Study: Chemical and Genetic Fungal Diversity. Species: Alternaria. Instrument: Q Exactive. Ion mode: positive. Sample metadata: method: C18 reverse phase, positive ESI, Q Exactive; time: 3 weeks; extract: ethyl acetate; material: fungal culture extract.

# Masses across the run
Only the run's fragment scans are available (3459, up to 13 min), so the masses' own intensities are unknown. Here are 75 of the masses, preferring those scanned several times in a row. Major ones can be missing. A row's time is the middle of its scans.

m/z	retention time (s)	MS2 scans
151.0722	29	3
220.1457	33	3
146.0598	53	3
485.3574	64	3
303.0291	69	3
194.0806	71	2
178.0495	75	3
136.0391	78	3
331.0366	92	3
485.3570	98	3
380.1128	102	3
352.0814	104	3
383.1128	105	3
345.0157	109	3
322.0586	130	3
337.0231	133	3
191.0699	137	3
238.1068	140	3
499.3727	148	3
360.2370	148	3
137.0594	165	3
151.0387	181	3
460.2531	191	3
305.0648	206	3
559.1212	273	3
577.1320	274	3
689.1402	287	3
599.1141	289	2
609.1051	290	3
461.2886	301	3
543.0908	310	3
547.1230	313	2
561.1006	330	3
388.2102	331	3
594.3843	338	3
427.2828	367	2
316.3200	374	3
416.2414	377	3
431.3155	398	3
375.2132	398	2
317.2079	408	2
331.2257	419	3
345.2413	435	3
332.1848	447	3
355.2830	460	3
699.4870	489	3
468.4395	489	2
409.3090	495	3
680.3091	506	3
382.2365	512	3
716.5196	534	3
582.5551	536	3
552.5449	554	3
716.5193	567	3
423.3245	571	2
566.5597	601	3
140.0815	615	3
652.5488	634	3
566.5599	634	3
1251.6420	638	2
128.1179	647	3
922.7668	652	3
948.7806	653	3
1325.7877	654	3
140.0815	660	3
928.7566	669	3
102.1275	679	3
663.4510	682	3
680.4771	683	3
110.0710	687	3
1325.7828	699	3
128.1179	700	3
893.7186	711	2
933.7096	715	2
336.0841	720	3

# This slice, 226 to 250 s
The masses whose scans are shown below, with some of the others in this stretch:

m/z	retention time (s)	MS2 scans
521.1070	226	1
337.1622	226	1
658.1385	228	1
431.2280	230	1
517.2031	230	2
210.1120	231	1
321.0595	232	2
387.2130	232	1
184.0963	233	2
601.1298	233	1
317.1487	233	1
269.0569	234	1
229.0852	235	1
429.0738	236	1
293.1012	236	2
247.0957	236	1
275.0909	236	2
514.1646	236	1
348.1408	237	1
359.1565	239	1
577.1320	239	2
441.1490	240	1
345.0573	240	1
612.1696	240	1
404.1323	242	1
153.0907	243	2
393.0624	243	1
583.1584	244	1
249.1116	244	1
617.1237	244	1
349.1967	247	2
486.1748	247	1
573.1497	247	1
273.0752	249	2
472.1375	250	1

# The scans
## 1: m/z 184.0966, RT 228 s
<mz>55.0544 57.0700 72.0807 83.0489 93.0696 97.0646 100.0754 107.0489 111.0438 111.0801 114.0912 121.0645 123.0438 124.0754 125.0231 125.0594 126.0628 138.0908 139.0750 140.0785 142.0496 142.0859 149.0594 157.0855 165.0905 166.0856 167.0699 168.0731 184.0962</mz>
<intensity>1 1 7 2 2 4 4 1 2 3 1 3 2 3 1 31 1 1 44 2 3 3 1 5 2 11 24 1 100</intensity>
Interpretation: Ion C9H14NO3+, likely [M+H]+ of C9H13NO3; structure open.
Peak formulas, by exact mass:
  m/z 184.0962 C9H14NO3+ precursor
  m/z 167.0699 C9H11O3+ (loss of NH3)
  m/z 166.0856 C9H12NO2+ (loss of H2O)
  m/z 157.0855 C8H13O3+ (loss of HCN)
  m/z 142.0859 C7H12NO2+ (loss of C2H2O)
  m/z 142.0496 C6H8NO3+ (loss of C3H6)
  m/z 139.0750 C8H11O2+ (loss of CH3NO)
  m/z 125.0594 C7H9O2+ (loss of C2H5NO)
  m/z 124.0754 C7H10NO+ (loss of C2H4O2)
  m/z 123.0438 C7H7O2+ (loss of C2H7NO)
  m/z 121.0645 C8H9O+ (loss of CH5NO2)
  m/z 111.0801 C7H11O+ (loss of C2H3NO2)
  m/z 111.0438 C6H7O2+ (loss of C3H7NO)
  m/z 100.0754 C5H10NO+ (loss of C4H4O2)
  m/z 97.0646 C6H9O+ (loss of C3H5NO2)
  m/z 72.0807 C4H10N+
Possible structures for C9H13NO3 [M+H]+ (probability):
  3-Aipta, CC(=O)C1=C(O)C(C(C)C)NC1=O, p=0.15
  none of these, p=0.85

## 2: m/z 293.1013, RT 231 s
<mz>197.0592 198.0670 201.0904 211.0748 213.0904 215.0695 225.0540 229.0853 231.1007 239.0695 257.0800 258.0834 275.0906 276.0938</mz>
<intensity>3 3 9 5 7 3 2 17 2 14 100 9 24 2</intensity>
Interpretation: [M+H]+ of Altenuene (C15H16O6); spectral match. COc1cc(O)c2c(c1)C1=CC(O)C(O)CC1(C)OC2=O.
Peak formulas, by exact mass:
  m/z 275.0906 C15H15O5+ (loss of H2O)
  m/z 257.0800 C15H13O4+ (loss of 2 H2O)
  m/z 239.0695 C15H11O3+ (loss of 3 H2O)
  m/z 231.1007 C14H15O3+ (loss of CH2O3)
  m/z 229.0853 C14H13O3+ (loss of CH2O2 + H2O)
  m/z 225.0540 C14H9O3+
  m/z 215.0695 C13H11O3+ (loss of C2H6O3)
  m/z 213.0904 C14H13O2+ (loss of CH4O4)
  m/z 211.0748 C14H11O2+
  m/z 201.0904 C13H13O2+ (loss of C2H4O4)
  m/z 197.0592 C13H9O2+

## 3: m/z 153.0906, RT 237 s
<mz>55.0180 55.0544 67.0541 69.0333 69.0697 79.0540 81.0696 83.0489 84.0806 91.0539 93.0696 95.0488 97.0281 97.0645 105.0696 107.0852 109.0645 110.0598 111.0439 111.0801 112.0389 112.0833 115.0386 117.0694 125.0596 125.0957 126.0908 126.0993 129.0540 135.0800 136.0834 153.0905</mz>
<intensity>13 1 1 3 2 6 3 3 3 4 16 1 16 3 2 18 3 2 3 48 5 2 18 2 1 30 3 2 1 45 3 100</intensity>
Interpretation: Composition C9H13O2+; not identified further.
Peak formulas, by exact mass:
  m/z 153.0905 C9H13O2+ precursor
  m/z 135.0800 C9H11O+ (loss of H2O)
  m/z 125.0957 C8H13O+ (loss of CO)
  m/z 111.0801 C7H11O+ (loss of C2H2O)
  m/z 111.0439 C6H7O2+ (loss of C3H6)
  m/z 109.0645 C7H9O+ (loss of C2H4O)
  m/z 107.0852 C8H11+ (loss of CH2O2)
  m/z 105.0696 C8H9+ (loss of CH4O2)
  m/z 97.0645 C6H9O+ (loss of C3H4O)
  m/z 97.0281 C5H5O2+ (loss of C4H8)
  m/z 93.0696 C7H9+ (loss of C2H4O2)
  m/z 91.0539 C7H7+ (loss of C2H6O2)
  m/z 83.0489 C5H7O+ (loss of C4H6O)
  m/z 81.0696 C6H9+ (loss of C3H4O2)
  m/z 79.0540 C6H7+ (loss of C3H6O2)
  m/z 69.0697 C5H9+ (loss of C4H4O2)
  m/z 69.0333 C4H5O+ (loss of C5H8O)
  m/z 55.0180 C3H3O+ (loss of C6H10O)

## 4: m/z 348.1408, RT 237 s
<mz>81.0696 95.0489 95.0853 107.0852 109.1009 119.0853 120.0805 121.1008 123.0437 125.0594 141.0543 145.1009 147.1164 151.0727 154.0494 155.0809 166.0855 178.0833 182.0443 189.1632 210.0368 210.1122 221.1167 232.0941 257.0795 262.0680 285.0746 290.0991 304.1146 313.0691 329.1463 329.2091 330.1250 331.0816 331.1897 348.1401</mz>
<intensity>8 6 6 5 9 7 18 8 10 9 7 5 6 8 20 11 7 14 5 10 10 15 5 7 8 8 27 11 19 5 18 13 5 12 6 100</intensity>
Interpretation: Ion formula probably C16H23NNaO6+.
Peak formulas, by exact mass:
  m/z 348.1401 C16H23NNaO6+ precursor
  m/z 304.1146 C14H19NNaO5+ (loss of C2H4O)
  m/z 290.0991 C13H17NNaO5+ (loss of C3H6O)
  m/z 262.0680 C11H13NNaO5+ (loss of C5H10O)
  m/z 257.0795 C15H13O4+
  m/z 232.0941 C11H15NNaO3+
  m/z 221.1167 C13H17O3+
  m/z 210.1122 C11H16NO3+
  m/z 210.0368 C7H9NNaO5+
  m/z 189.1632 C14H21+
  m/z 182.0443 C8H8NO4+
  m/z 178.0833 C8H13NNaO2+
  m/z 166.0855 C9H12NO2+
  m/z 154.0494 C7H8NO3+
  m/z 151.0727 C7H12NaO2+
  m/z 147.1164 C11H15+
  m/z 145.1009 C11H13+
  m/z 141.0543 C7H9O3+
  m/z 125.0594 C7H9O2+
  m/z 123.0437 C7H7O2+
  m/z 121.1008 C9H13+
  m/z 120.0805 C8H10N+
  m/z 119.0853 C9H11+
  m/z 109.1009 C8H13+
  m/z 107.0852 C8H11+
  m/z 95.0853 C7H11+
  m/z 95.0489 C6H7O+
  m/z 81.0696 C6H9+
Possible structures for C16H23NO6 [M+Na]+ (probability):
  Monocrotaline, CC1C(=O)OC2CCN3CC=C(COC(=O)C(C)(O)C1(C)O)C23, p=0.35
  none of these, p=0.65

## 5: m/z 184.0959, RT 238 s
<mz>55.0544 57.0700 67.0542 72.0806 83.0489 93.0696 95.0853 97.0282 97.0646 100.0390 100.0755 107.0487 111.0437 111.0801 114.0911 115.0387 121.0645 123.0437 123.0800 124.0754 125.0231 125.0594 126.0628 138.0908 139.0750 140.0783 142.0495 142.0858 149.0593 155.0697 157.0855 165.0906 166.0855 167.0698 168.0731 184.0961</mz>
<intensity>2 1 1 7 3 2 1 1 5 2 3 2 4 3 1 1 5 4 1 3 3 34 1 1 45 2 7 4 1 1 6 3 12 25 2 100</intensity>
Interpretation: Ion C9H14NO3+, likely [M+H]+ of C9H13NO3; structure open.
Peak formulas, by exact mass:
  m/z 184.0961 C9H14NO3+ precursor
  m/z 167.0698 C9H11O3+ (loss of NH3)
  m/z 166.0855 C9H12NO2+ (loss of H2O)
  m/z 157.0855 C8H13O3+ (loss of HCN)
  m/z 142.0858 C7H12NO2+ (loss of C2H2O)
  m/z 142.0495 C6H8NO3+ (loss of C3H6)
  m/z 139.0750 C8H11O2+ (loss of CH3NO)
  m/z 125.0594 C7H9O2+ (loss of C2H5NO)
  m/z 125.0231 C6H5O3+ (loss of C3H9N)
  m/z 124.0754 C7H10NO+ (loss of C2H4O2)
  m/z 123.0437 C7H7O2+ (loss of C2H7NO)
  m/z 121.0645 C8H9O+ (loss of CH5NO2)
  m/z 111.0801 C7H11O+ (loss of C2H3NO2)
  m/z 111.0437 C6H7O2+ (loss of C3H7NO)
  m/z 100.0755 C5H10NO+ (loss of C4H4O2)
  m/z 97.0646 C6H9O+ (loss of C3H5NO2)
  m/z 93.0696 C7H9+ (loss of C2H5NO3)
  m/z 83.0489 C5H7O+
  m/z 72.0806 C4H10N+
Possible structures for C9H13NO3 [M+H]+ (probability):
  3-Aipta, CC(=O)C1=C(O)C(C(C)C)NC1=O, p=0.15
  none of these, p=0.85

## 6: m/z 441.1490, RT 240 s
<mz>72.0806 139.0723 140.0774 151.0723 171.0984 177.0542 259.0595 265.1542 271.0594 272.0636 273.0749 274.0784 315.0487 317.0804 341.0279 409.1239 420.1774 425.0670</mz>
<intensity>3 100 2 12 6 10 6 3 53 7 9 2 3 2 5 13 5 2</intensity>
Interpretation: Likely metal adduct ion.

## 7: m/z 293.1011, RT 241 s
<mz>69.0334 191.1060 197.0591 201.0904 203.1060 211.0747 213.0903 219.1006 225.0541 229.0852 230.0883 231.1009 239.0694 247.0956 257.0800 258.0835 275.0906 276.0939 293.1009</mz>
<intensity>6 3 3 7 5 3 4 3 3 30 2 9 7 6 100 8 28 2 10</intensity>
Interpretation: Putatively Altenuene (C15H16O6, [M+H]+): COc1cc(O)c2c(c1)C1=CC(O)C(O)CC1(C)OC2=O.
Peak formulas, by exact mass:
  m/z 293.1009 C15H17O6+ precursor
  m/z 275.0906 C15H15O5+ (loss of H2O)
  m/z 257.0800 C15H13O4+ (loss of 2 H2O)
  m/z 247.0956 C14H15O4+ (loss of CH2O2)
  m/z 239.0694 C15H11O3+ (loss of 3 H2O)
  m/z 231.1009 C14H15O3+ (loss of CH2O3)
  m/z 229.0852 C14H13O3+ (loss of CH2O2 + H2O)
  m/z 225.0541 C14H9O3+
  m/z 219.1006 C13H15O3+ (loss of C2H2O3)
  m/z 213.0903 C14H13O2+ (loss of CH4O4)
  m/z 211.0747 C14H11O2+
  m/z 203.1060 C13H15O2+ (loss of C2H2O4)
  m/z 201.0904 C13H13O2+ (loss of C2H4O4)
  m/z 197.0591 C13H9O2+
  m/z 191.1060 C12H15O2+

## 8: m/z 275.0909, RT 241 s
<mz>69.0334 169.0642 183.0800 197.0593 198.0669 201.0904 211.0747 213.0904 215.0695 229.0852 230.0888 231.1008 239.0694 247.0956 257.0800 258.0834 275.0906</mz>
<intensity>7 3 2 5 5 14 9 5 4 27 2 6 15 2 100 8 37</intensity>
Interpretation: Composition C15H15O5+; not identified further. Likely class: Benzopyrans.
Peak formulas, by exact mass:
  m/z 275.0906 C15H15O5+ precursor
  m/z 257.0800 C15H13O4+ (loss of H2O)
  m/z 239.0694 C15H11O3+ (loss of 2 H2O)
  m/z 231.1008 C14H15O3+ (loss of CO2)
  m/z 229.0852 C14H13O3+ (loss of CH2O2)
  m/z 213.0904 C14H13O2+ (loss of CH2O3)
  m/z 211.0747 C14H11O2+ (loss of CH2O2 + H2O)
  m/z 201.0904 C13H13O2+ (loss of C2H2O3)
  m/z 197.0593 C13H9O2+ (loss of C2H6O3)
  m/z 69.0334 C4H5O+

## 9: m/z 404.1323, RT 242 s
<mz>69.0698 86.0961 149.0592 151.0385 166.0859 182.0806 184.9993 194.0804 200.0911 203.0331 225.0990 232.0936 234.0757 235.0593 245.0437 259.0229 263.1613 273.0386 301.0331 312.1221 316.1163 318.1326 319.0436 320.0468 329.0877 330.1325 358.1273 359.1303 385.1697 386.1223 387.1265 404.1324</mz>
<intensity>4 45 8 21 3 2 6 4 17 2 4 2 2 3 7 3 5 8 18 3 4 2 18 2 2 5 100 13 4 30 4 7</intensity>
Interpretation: Ion C20H22NO8+, likely [M+H]+ of C20H21NO8; structure open.
Peak formulas, by exact mass:
  m/z 404.1324 C20H22NO8+ precursor
  m/z 386.1223 C20H20NO7+ (loss of H2O)
  m/z 358.1273 C19H20NO6+ (loss of CH2O2)
  m/z 330.1325 C18H20NO5+ (loss of C2H2O3)
  m/z 319.0436 C15H11O8+ (loss of C5H11N)
  m/z 316.1163 C17H18NO5+ (loss of C3H4O3)
  m/z 301.0331 C15H9O7+
  m/z 273.0386 C14H9O6+
  m/z 245.0437 C13H9O5+
  m/z 200.0911 C9H14NO4+
  m/z 151.0385 C8H7O3+
  m/z 149.0592 C9H9O2+
  m/z 86.0961 C5H12N+

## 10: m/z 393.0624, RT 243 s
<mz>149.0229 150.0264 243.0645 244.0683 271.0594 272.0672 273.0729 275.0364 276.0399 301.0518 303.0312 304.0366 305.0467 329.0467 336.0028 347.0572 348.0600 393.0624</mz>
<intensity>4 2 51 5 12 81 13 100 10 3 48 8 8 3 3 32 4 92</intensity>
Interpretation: Ion C18H17O8S+, likely [M+H]+ of C18H16O8S; structure open.
Peak formulas, by exact mass:
  m/z 393.0624 C18H17O8S+ precursor
  m/z 347.0572 C17H15O6S+ (loss of CH2O2)
  m/z 305.0467 C15H13O5S+ (loss of C3H4O3)
  m/z 303.0312 C15H11O5S+ (loss of C3H6O3)
  m/z 275.0364 C14H11O4S+
  m/z 272.0672 C15H12O5+•
  m/z 271.0594 C15H11O5+
  m/z 243.0645 C14H11O4+

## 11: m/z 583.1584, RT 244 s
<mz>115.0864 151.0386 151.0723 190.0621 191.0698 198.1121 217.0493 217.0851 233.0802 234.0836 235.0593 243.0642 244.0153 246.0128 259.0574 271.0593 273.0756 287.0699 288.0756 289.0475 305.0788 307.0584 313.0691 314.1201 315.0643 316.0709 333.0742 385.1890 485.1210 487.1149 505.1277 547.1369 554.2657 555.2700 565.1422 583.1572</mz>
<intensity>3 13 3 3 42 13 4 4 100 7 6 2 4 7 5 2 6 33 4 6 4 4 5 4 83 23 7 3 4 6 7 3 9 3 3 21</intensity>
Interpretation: Tentative formulas, best first: C25H31N2O12S+ 0.09.

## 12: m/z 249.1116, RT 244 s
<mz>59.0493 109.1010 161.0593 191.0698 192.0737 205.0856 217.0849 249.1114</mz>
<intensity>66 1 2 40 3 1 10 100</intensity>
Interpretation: Composition C14H17O4+; not identified further.
Peak formulas, by exact mass:
  m/z 249.1114 C14H17O4+ precursor
  m/z 217.0849 C13H13O3+ (loss of CH4O)
  m/z 191.0698 C11H11O3+ (loss of C3H6O)
  m/z 59.0493 C3H7O+

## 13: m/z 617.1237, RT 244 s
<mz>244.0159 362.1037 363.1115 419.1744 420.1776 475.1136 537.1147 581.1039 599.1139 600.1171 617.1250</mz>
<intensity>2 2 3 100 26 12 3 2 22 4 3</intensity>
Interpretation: Composition C30H26NaO13+; not identified further. This ion alone may not settle the call. Much of the strong signal is not assigned to this ion.

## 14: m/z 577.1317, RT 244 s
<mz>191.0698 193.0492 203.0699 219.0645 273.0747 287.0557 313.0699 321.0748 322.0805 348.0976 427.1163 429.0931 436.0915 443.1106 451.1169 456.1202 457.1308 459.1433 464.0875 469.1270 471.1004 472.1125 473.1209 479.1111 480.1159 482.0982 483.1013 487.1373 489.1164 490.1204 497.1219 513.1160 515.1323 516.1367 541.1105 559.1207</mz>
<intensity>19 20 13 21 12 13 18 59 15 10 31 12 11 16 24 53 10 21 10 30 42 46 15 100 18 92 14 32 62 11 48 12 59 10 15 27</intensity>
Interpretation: [M+H]+ of C30H24O12; a weak lead is COc1cc(O)c2c(c1)C1=C(c3c(O)c(O)cc(C)c3-c3cc(OC)cc(O)c3C(=O)O)C(=O)C(O)=CC1(C)OC2=O or something close to it.
Peak formulas, by exact mass:
  m/z 559.1207 C30H23O11+ (loss of H2O)
  m/z 541.1105 C30H21O10+ (loss of 2 H2O)
  m/z 515.1323 C29H23O9+ (loss of CH2O3)
  m/z 513.1160 C29H21O9+ (loss of CH2O2 + H2O)
  m/z 497.1219 C29H21O8+ (loss of CH4O4)
  m/z 489.1164 C27H21O9+ (loss of C3H4O3)
  m/z 487.1373 C28H23O8+ (loss of C2H2O4)
  m/z 482.0982 C28H18O8+•
  m/z 479.1111 C29H19O7+
  m/z 473.1209 C27H21O8+
  m/z 472.1125 C27H20O8+•
  m/z 469.1270 C28H21O7+
  m/z 464.0875 C28H16O7+•
  m/z 459.1433 C27H23O7+
  m/z 456.1202 C27H20O7+•
  m/z 451.1169 C28H19O6+
  m/z 443.1106 C26H19O7+
  m/z 436.0915 C27H16O6+•
  m/z 427.1163 C26H19O6+
  m/z 321.0748 C19H13O5+
  m/z 313.0699 C17H13O6+
  m/z 273.0747 C15H13O5+
  m/z 219.0645 C12H11O4+
  m/z 203.0699 C12H11O3+
  m/z 193.0492 C10H9O4+
  m/z 191.0698 C11H11O3+
Possible structures for C30H24O12 [M+H]+ (probability):
  COc1cc(O)c2c(c1)C1=C(c3c(O)c(O)cc(C)c3-c3cc(OC)cc(O)c3C(=O)O)C(=O)C(O)=CC1(C)OC2=O, p=0.41
  none of these, p=0.59

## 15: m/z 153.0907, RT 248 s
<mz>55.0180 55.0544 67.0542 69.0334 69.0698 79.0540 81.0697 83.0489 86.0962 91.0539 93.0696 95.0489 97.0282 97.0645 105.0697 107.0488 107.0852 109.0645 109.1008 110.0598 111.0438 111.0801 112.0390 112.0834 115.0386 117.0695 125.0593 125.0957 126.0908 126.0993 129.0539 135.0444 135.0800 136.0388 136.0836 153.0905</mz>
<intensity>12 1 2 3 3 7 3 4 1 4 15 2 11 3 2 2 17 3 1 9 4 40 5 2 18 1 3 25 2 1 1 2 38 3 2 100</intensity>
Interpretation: Composition C9H13O2+; not identified further.
Peak formulas, by exact mass:
  m/z 153.0905 C9H13O2+ precursor
  m/z 135.0800 C9H11O+ (loss of H2O)
  m/z 125.0957 C8H13O+ (loss of CO)
  m/z 125.0593 C7H9O2+ (loss of C2H4)
  m/z 111.0801 C7H11O+ (loss of C2H2O)
  m/z 111.0438 C6H7O2+ (loss of C3H6)
  m/z 109.0645 C7H9O+ (loss of C2H4O)
  m/z 107.0852 C8H11+ (loss of CH2O2)
  m/z 107.0488 C7H7O+ (loss of C2H6O)
  m/z 105.0697 C8H9+ (loss of CH4O2)
  m/z 97.0645 C6H9O+ (loss of C3H4O)
  m/z 97.0282 C5H5O2+ (loss of C4H8)
  m/z 95.0489 C6H7O+ (loss of C3H6O)
  m/z 93.0696 C7H9+ (loss of C2H4O2)
  m/z 91.0539 C7H7+ (loss of C2H6O2)
  m/z 83.0489 C5H7O+ (loss of C4H6O)
  m/z 81.0697 C6H9+ (loss of C3H4O2)
  m/z 79.0540 C6H7+ (loss of C3H6O2)
  m/z 69.0698 C5H9+ (loss of C4H4O2)
  m/z 69.0334 C4H5O+ (loss of C5H8O)
  m/z 67.0542 C5H7+ (loss of C4H6O2)
  m/z 55.0180 C3H3O+ (loss of C6H10O)

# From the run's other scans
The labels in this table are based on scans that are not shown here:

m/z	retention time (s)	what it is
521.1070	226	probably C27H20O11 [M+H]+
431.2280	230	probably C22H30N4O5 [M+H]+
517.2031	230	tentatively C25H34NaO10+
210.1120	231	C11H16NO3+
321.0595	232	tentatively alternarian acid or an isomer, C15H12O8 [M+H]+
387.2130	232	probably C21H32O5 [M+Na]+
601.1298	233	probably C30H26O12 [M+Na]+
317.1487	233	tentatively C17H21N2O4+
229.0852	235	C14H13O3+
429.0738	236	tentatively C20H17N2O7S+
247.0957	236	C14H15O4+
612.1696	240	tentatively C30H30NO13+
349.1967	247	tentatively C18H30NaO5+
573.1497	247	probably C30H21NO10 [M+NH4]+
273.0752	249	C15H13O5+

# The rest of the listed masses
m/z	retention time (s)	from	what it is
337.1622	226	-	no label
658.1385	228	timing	probably [2M+NH4]+ of the molecule that gives 321.0595 (tentatively alternarian acid or an isomer)
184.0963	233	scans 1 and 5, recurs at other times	probably C9H13NO3 [M+H]+ (perhaps background, or a peak's tail)
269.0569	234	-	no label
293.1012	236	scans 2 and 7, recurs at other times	putatively Altenuene, C15H16O6 [M+H]+ (perhaps background, or a peak's tail)
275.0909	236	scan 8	C15H15O5+
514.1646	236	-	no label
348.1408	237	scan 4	tentatively C16H23NNaO6+
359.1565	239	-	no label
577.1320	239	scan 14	tentatively COc1cc(O)c2c(c1)C1=C(c3c(O)c(O)cc(C)c3-c3cc(OC)cc(O)c3C(=O)O)C(=O)C(O)=CC1(C)OC2=O or an isomer, C30H24O12 [M+H]+
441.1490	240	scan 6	probably a metal adduct ion
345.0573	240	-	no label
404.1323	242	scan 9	probably C20H21NO8 [M+H]+
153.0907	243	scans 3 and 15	C9H13O2+
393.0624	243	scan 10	probably C18H16O8S [M+H]+
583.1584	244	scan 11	no label
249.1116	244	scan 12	C14H17O4+
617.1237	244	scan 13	probably C30H26NaO13+ (the spectrum may be mixed)
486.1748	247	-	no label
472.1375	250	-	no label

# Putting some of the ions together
- At 232 s, 2 masses probably come from one molecule, tentatively alternarian acid or an isomer (C15H12O8): 321.0595 [M+H]+ and 658.1385 [2M+NH4]+.